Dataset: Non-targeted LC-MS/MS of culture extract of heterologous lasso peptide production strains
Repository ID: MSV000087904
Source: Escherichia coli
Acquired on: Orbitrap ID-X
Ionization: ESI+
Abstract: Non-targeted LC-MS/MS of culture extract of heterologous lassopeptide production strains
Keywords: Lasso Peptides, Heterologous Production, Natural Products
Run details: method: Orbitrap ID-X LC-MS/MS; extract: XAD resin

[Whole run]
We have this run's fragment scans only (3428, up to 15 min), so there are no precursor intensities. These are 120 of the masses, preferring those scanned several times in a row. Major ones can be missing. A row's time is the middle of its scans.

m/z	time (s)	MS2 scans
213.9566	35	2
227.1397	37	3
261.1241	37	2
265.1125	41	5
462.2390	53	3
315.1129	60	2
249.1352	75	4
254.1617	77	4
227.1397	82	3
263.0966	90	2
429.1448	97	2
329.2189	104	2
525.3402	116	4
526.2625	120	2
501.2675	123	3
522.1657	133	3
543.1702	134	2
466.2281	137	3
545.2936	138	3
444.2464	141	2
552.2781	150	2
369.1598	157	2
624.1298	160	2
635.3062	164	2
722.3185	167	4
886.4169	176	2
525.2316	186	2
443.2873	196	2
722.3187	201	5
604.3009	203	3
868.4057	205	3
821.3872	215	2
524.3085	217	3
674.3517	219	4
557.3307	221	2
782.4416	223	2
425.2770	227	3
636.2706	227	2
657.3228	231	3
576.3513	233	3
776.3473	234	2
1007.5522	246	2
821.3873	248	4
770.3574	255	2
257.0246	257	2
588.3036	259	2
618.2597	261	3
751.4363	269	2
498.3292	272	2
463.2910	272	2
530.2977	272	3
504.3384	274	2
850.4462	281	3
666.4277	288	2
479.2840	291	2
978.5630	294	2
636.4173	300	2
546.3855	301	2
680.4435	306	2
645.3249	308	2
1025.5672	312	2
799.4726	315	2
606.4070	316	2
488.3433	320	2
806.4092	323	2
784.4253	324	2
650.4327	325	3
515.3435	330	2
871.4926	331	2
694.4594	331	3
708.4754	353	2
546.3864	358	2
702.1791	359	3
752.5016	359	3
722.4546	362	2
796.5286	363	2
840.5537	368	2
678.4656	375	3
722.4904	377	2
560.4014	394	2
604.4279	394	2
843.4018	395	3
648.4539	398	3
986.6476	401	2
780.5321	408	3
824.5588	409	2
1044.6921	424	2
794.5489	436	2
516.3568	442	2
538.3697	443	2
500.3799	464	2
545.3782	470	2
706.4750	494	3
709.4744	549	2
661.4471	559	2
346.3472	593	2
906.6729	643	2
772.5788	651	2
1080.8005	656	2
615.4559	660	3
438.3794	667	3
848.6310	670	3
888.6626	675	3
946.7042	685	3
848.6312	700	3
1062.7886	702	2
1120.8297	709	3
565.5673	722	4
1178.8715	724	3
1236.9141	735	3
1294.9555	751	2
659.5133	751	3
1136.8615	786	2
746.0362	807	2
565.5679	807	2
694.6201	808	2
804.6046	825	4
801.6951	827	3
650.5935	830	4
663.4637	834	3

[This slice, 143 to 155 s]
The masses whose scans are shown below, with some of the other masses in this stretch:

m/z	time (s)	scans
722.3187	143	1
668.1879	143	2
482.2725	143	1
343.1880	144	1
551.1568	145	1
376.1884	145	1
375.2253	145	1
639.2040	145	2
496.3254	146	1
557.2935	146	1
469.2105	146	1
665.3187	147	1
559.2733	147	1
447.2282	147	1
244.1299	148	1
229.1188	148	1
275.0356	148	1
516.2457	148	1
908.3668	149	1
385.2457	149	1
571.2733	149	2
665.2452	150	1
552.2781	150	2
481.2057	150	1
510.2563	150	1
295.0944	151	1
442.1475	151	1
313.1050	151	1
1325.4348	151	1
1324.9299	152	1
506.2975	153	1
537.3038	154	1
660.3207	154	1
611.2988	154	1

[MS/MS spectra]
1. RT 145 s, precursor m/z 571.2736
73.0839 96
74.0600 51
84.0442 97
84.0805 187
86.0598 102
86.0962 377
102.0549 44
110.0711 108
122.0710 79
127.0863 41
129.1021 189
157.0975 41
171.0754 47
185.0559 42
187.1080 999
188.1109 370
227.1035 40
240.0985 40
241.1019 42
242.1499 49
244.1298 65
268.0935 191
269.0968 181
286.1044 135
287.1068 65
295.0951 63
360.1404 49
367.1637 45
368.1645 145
Best ion formula, uncertain: C24H39N6O10+. This scan alone may not settle the call. Confidence 0.80.
Peak formulas, by exact mass: m/z 360.1404 C14H22N3O8+; m/z 286.1044 C11H16N3O6+; m/z 269.0968 C20H13O+; m/z 268.0935 C11H14N3O5+; m/z 244.1298 C10H18N3O4+; m/z 242.1499 C11H20N3O3+; m/z 240.0985 C10H14N3O4+; m/z 187.1080 C8H15N2O3+; m/z 185.0559 C7H9N2O4+; m/z 157.0975 C7H13N2O2+; m/z 129.1021 C6H13N2O+; m/z 127.0863 C6H11N2O+; m/z 122.0710 C6H8N3+; m/z 110.0711 C5H8N3+; m/z 102.0549 C4H8NO2+; m/z 86.0962 C5H12N+; m/z 86.0598 C4H8NO+; m/z 84.0805 C5H10N+; m/z 84.0442 C4H6NO+; m/z 74.0600 C3H8NO+

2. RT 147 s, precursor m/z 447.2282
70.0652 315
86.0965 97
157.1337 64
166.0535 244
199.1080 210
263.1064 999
Probably not a sample metabolite as such: magnesium adduct ion, MgC15H36N4O8Na+. Confidence 0.65.

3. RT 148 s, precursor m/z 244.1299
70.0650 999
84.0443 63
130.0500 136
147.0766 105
Ion formula C10H18N3O4+; adduct and structure open. Confidence 1.00. Likely class: Carboxylic acids and derivatives.
Peak formulas, by exact mass: m/z 147.0766 C5H11N2O3+ (loss of C5H7NO); m/z 130.0500 C5H8NO3+; m/z 84.0443 C4H6NO+; m/z 70.0650 C4H8N+

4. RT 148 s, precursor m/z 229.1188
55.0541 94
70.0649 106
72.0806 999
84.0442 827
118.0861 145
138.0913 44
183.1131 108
Ion formula C10H17N2O4+; adduct and structure open. Confidence 1.00. Likely class: Carboxylic acids and derivatives.
Peak formulas, by exact mass: m/z 183.1131 C9H15N2O2+ (loss of CH2O2); m/z 138.0913 C8H12NO+ (loss of C2H5NO3); m/z 118.0861 C5H12NO2+; m/z 84.0442 C4H6NO+; m/z 72.0806 C4H10N+; m/z 70.0649 C4H8N+; m/z 55.0541 C4H7+

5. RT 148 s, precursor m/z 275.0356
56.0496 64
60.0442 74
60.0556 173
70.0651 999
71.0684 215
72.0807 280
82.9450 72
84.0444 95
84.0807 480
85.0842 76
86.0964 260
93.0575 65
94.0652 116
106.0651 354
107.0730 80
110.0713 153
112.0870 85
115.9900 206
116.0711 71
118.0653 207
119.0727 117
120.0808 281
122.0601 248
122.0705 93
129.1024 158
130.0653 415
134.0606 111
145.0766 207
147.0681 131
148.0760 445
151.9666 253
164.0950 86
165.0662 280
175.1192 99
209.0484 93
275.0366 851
Best ion formula, uncertain: C11H13Cl2N2O2+. This ion alone may not settle the call. Confidence 0.67.
Peak formulas, by exact mass: m/z 275.0366 C11H13Cl2N2O2+ precursor; m/z 209.0484 C10H10ClN2O+ (loss of CH3ClO); m/z 165.0662 C8H9N2O2+; m/z 151.9666 C4H4Cl2NO+; m/z 148.0760 C9H10NO+; m/z 145.0766 C9H9N2+; m/z 134.0606 C8H8NO+; m/z 130.0653 C9H8N+; m/z 122.0601 C7H8NO+; m/z 120.0808 C8H10N+; m/z 119.0727 C8H9N+•; m/z 118.0653 C8H8N+; m/z 116.0711 C5H10NO2+; m/z 115.9900 C4H3ClNO+; m/z 106.0651 C7H8N+; m/z 94.0652 C6H8N+; m/z 86.0964 C5H12N+; m/z 84.0807 C5H10N+; m/z 84.0444 C4H6NO+; m/z 82.9450 CHCl2+; m/z 72.0807 C4H10N+; m/z 70.0651 C4H8N+; m/z 60.0442 C2H6NO+; m/z 56.0496 C3H6N+

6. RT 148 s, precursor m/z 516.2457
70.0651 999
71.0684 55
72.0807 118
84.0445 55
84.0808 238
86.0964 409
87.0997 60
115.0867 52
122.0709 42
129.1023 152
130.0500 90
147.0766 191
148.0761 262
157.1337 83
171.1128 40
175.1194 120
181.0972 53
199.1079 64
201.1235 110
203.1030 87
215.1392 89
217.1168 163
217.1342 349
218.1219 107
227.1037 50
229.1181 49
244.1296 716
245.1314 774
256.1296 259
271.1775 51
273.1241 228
Best ion formula, uncertain: C25H34N5O7+. Confidence 0.58.
Peak formulas, by exact mass: m/z 273.1241 C15H17N2O3+; m/z 271.1775 C12H23N4O3+; m/z 256.1296 C11H18N3O4+; m/z 244.1296 C10H18N3O4+; m/z 229.1181 C10H17N2O4+; m/z 227.1037 C10H15N2O4+; m/z 217.1342 C13H17N2O+; m/z 215.1392 C10H19N2O3+; m/z 203.1030 C8H15N2O4+; m/z 201.1235 C9H17N2O3+; m/z 199.1079 C9H15N2O3+; m/z 181.0972 C9H13N2O2+; m/z 175.1194 C6H15N4O2+; m/z 171.1128 C8H15N2O2+; m/z 157.1337 C8H17N2O+; m/z 148.0761 C9H10NO+; m/z 147.0766 C5H11N2O3+; m/z 130.0500 C5H8NO3+; m/z 129.1023 C6H13N2O+; m/z 122.0709 C6H8N3+; m/z 115.0867 C5H11N2O+; m/z 86.0964 C5H12N+; m/z 84.0808 C5H10N+; m/z 84.0445 C4H6NO+; m/z 72.0807 C4H10N+; m/z 70.0651 C4H8N+

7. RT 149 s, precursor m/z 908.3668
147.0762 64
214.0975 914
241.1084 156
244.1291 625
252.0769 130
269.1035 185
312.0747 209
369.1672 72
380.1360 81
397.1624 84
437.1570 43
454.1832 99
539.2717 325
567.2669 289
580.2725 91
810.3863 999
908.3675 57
Precursor loses H3PO4 to 810.3863. Fragments with one fitting formula: 147.0762 C5H11N2O3+.

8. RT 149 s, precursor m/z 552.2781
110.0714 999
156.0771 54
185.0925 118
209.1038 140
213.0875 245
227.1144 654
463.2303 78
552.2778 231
Best ion formula, uncertain: C24H38N7O8+. Confidence 0.82. Likely class: Polypeptides.
Peak formulas, by exact mass: m/z 552.2778 C24H38N7O8+ precursor; m/z 463.2303 C21H31N6O6+ (loss of C3H7NO2); m/z 227.1144 C9H15N4O3+; m/z 209.1038 C9H13N4O2+; m/z 185.0925 C8H13N2O3+; m/z 156.0771 C6H10N3O2+; m/z 110.0714 C5H8N3+

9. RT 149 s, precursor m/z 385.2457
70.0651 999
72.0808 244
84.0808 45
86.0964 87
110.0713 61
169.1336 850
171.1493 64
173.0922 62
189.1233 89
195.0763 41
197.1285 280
Likely formula C18H32N4O5 ([M+H]+, ion C18H33N4O5+). Confidence 0.98. Likely class: Polypeptides.
Peak formulas, by exact mass: m/z 197.1285 C10H17N2O2+; m/z 195.0763 C9H11N2O3+; m/z 189.1233 C8H17N2O3+; m/z 173.0922 C7H13N2O3+; m/z 171.1493 C9H19N2O+; m/z 169.1336 C9H17N2O+; m/z 110.0713 C5H8N3+; m/z 86.0964 C5H12N+; m/z 84.0808 C5H10N+; m/z 72.0808 C4H10N+; m/z 70.0651 C4H8N+

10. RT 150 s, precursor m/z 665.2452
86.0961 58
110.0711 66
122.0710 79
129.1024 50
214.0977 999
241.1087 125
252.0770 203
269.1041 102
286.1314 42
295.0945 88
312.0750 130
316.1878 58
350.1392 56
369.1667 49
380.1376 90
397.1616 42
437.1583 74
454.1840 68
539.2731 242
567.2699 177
Fragments with one fitting formula: 129.1024 C6H13N2O+, 122.0710 C6H8N3+, 110.0711 C5H8N3+, 86.0961 C5H12N+.

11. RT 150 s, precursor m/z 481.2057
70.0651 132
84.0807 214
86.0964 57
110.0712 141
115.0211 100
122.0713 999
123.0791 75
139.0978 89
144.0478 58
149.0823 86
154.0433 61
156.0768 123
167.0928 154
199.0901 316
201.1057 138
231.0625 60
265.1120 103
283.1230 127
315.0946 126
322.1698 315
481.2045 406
Fragments with one fitting formula: 167.0928 C7H11N4O+, 156.0768 C6H10N3O2+, 149.0823 C7H9N4+, 139.0978 C6H11N4+, 122.0713 C6H8N3+, 110.0712 C5H8N3+, 86.0964 C5H12N+, 84.0807 C5H10N+, 70.0651 C4H8N+. Commonly read as 84.0807 (lysine or pipecolate immonium), though other structures fit.

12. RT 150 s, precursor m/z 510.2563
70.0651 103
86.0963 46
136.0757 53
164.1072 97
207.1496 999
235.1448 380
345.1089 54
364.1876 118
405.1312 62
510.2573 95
Fragments with one fitting formula: 164.1072 C10H14NO+, 136.0757 C8H10NO+, 70.0651 C4H8N+.

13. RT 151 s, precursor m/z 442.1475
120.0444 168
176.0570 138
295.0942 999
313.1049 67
folic acid, Nc1nc(=O)c2nc(CNc3ccc(C(=O)NC(CCC(=O)O)C(=O)O)cc3)cnc2[nH]1; C19H19N7O6, [M+H]+. No standard was run. Confidence 0.98. Likely class: Carboxylic acids and derivatives.
Peak formulas, by exact mass: m/z 313.1049 C14H13N6O3+; m/z 295.0942 C14H11N6O2+ from *C(=O)c1ccc(NCc2cnc3[nH]c(N)nc(=O)c3n2)cc1; m/z 176.0570 C7H6N5O+ from *Cc1cnc2[nH]c(N)nc(=O)c2n1; m/z 120.0444 C7H6NO+
Structure candidates for C19H19N7O6 [M+H]+, most likely first: folic acid, Nc1nc(=O)c2nc(CNc3ccc(C(=O)NC(CCC(=O)O)C(=O)O)cc3)cnc2[nH]1 (0.98); not listed (0.02)

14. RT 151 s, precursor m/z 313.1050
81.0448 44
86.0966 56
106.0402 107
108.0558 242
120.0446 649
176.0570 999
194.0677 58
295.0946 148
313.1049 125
Level 2: Pteroic acid | C14H12N6O3 | [M+H]+ | Nc1nc(=O)c2nc(CNc3ccc(C(=O)O)cc3)cnc2[nH]1. Belongs to Organoheterocyclic compounds > Pteridines and derivatives.
Peak formulas, by exact mass: m/z 313.1049 C14H13N6O3+ precursor; m/z 295.0946 C14H11N6O2+ (loss of H2O); m/z 194.0677 C7H8N5O2+; m/z 176.0570 C7H6N5O+ from *Cc1cnc2[nH]c(N)nc(=O)c2n1; m/z 120.0446 C7H6NO+; m/z 108.0558 C5H6N3+; m/z 106.0402 C5H4N3+; m/z 81.0448 C4H5N2+

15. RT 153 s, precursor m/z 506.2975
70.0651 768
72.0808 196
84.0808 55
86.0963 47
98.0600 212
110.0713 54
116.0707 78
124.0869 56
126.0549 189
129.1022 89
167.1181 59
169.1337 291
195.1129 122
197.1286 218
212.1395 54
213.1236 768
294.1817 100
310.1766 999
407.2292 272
Likely formula C25H39N5O6 ([M+H]+, ion C25H40N5O6+). Confidence 0.99. Likely class: Polypeptides.
Peak formulas, by exact mass: m/z 407.2292 C20H31N4O5+ (loss of C5H9NO); m/z 310.1766 C15H24N3O4+; m/z 294.1817 C15H24N3O3+; m/z 213.1236 C10H17N2O3+; m/z 212.1395 C10H18N3O2+; m/z 197.1286 C10H17N2O2+; m/z 195.1129 C10H15N2O2+; m/z 169.1337 C9H17N2O+; m/z 167.1181 C9H15N2O+; m/z 129.1022 C6H13N2O+; m/z 126.0549 C6H8NO2+; m/z 124.0869 C6H10N3+; m/z 116.0707 C5H10NO2+; m/z 110.0713 C5H8N3+; m/z 98.0600 C5H8NO+; m/z 86.0963 C5H12N+; m/z 84.0808 C5H10N+; m/z 72.0808 C4H10N+; m/z 70.0651 C4H8N+
Structure candidates for C25H39N5O6 [M+H]+, most likely first: CC(C)C(N)C(=O)N1CCCC1C(=O)N1CCCC1C(=O)N1CCCC1C(=O)N1CCCC1C(=O)O (in silico) (0.20); CC(C)C(NC(=O)C1CCCN1)C(=O)N1CCCC1C(=O)N1CCCC1C(=O)N1CCCC1C(=O)O (in silico) (0.03); not listed (0.77)

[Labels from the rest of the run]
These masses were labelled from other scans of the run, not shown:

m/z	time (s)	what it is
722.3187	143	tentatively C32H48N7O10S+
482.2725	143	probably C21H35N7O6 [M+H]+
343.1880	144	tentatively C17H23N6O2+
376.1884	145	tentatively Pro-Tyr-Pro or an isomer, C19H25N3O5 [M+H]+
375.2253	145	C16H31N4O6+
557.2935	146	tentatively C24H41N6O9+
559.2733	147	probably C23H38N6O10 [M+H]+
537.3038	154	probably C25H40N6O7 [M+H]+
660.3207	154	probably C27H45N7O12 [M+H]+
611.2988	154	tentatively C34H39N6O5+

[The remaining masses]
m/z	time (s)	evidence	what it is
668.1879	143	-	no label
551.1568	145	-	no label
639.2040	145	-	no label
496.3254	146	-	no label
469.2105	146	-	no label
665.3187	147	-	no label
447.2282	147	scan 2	probably a magnesium adduct ion
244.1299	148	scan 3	C10H18N3O4+
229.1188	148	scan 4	C10H17N2O4+
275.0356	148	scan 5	tentatively C11H13Cl2N2O2+
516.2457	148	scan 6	tentatively C25H34N5O7+
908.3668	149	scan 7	no label
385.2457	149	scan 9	probably C18H32N4O5 [M+H]+
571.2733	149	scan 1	tentatively C24H39N6O10+
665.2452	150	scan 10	no label
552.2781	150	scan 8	tentatively C24H38N7O8+
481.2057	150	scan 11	no label
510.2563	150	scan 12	no label
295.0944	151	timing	probably [M+H-H2O]+ of the molecule that gives 313.1050 (putatively Pteroic acid)
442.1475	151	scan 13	folic acid, C19H19N7O6 [M+H]+
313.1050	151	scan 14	putatively Pteroic acid, C14H12N6O3 [M+H]+
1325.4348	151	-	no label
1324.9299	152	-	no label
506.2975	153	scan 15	probably C25H39N5O6 [M+H]+

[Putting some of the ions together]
- At 151 s, 2 masses probably come from one molecule, putatively Pteroic acid (C14H12N6O3): 313.1050 [M+H]+ and 295.0944 [M+H-H2O]+.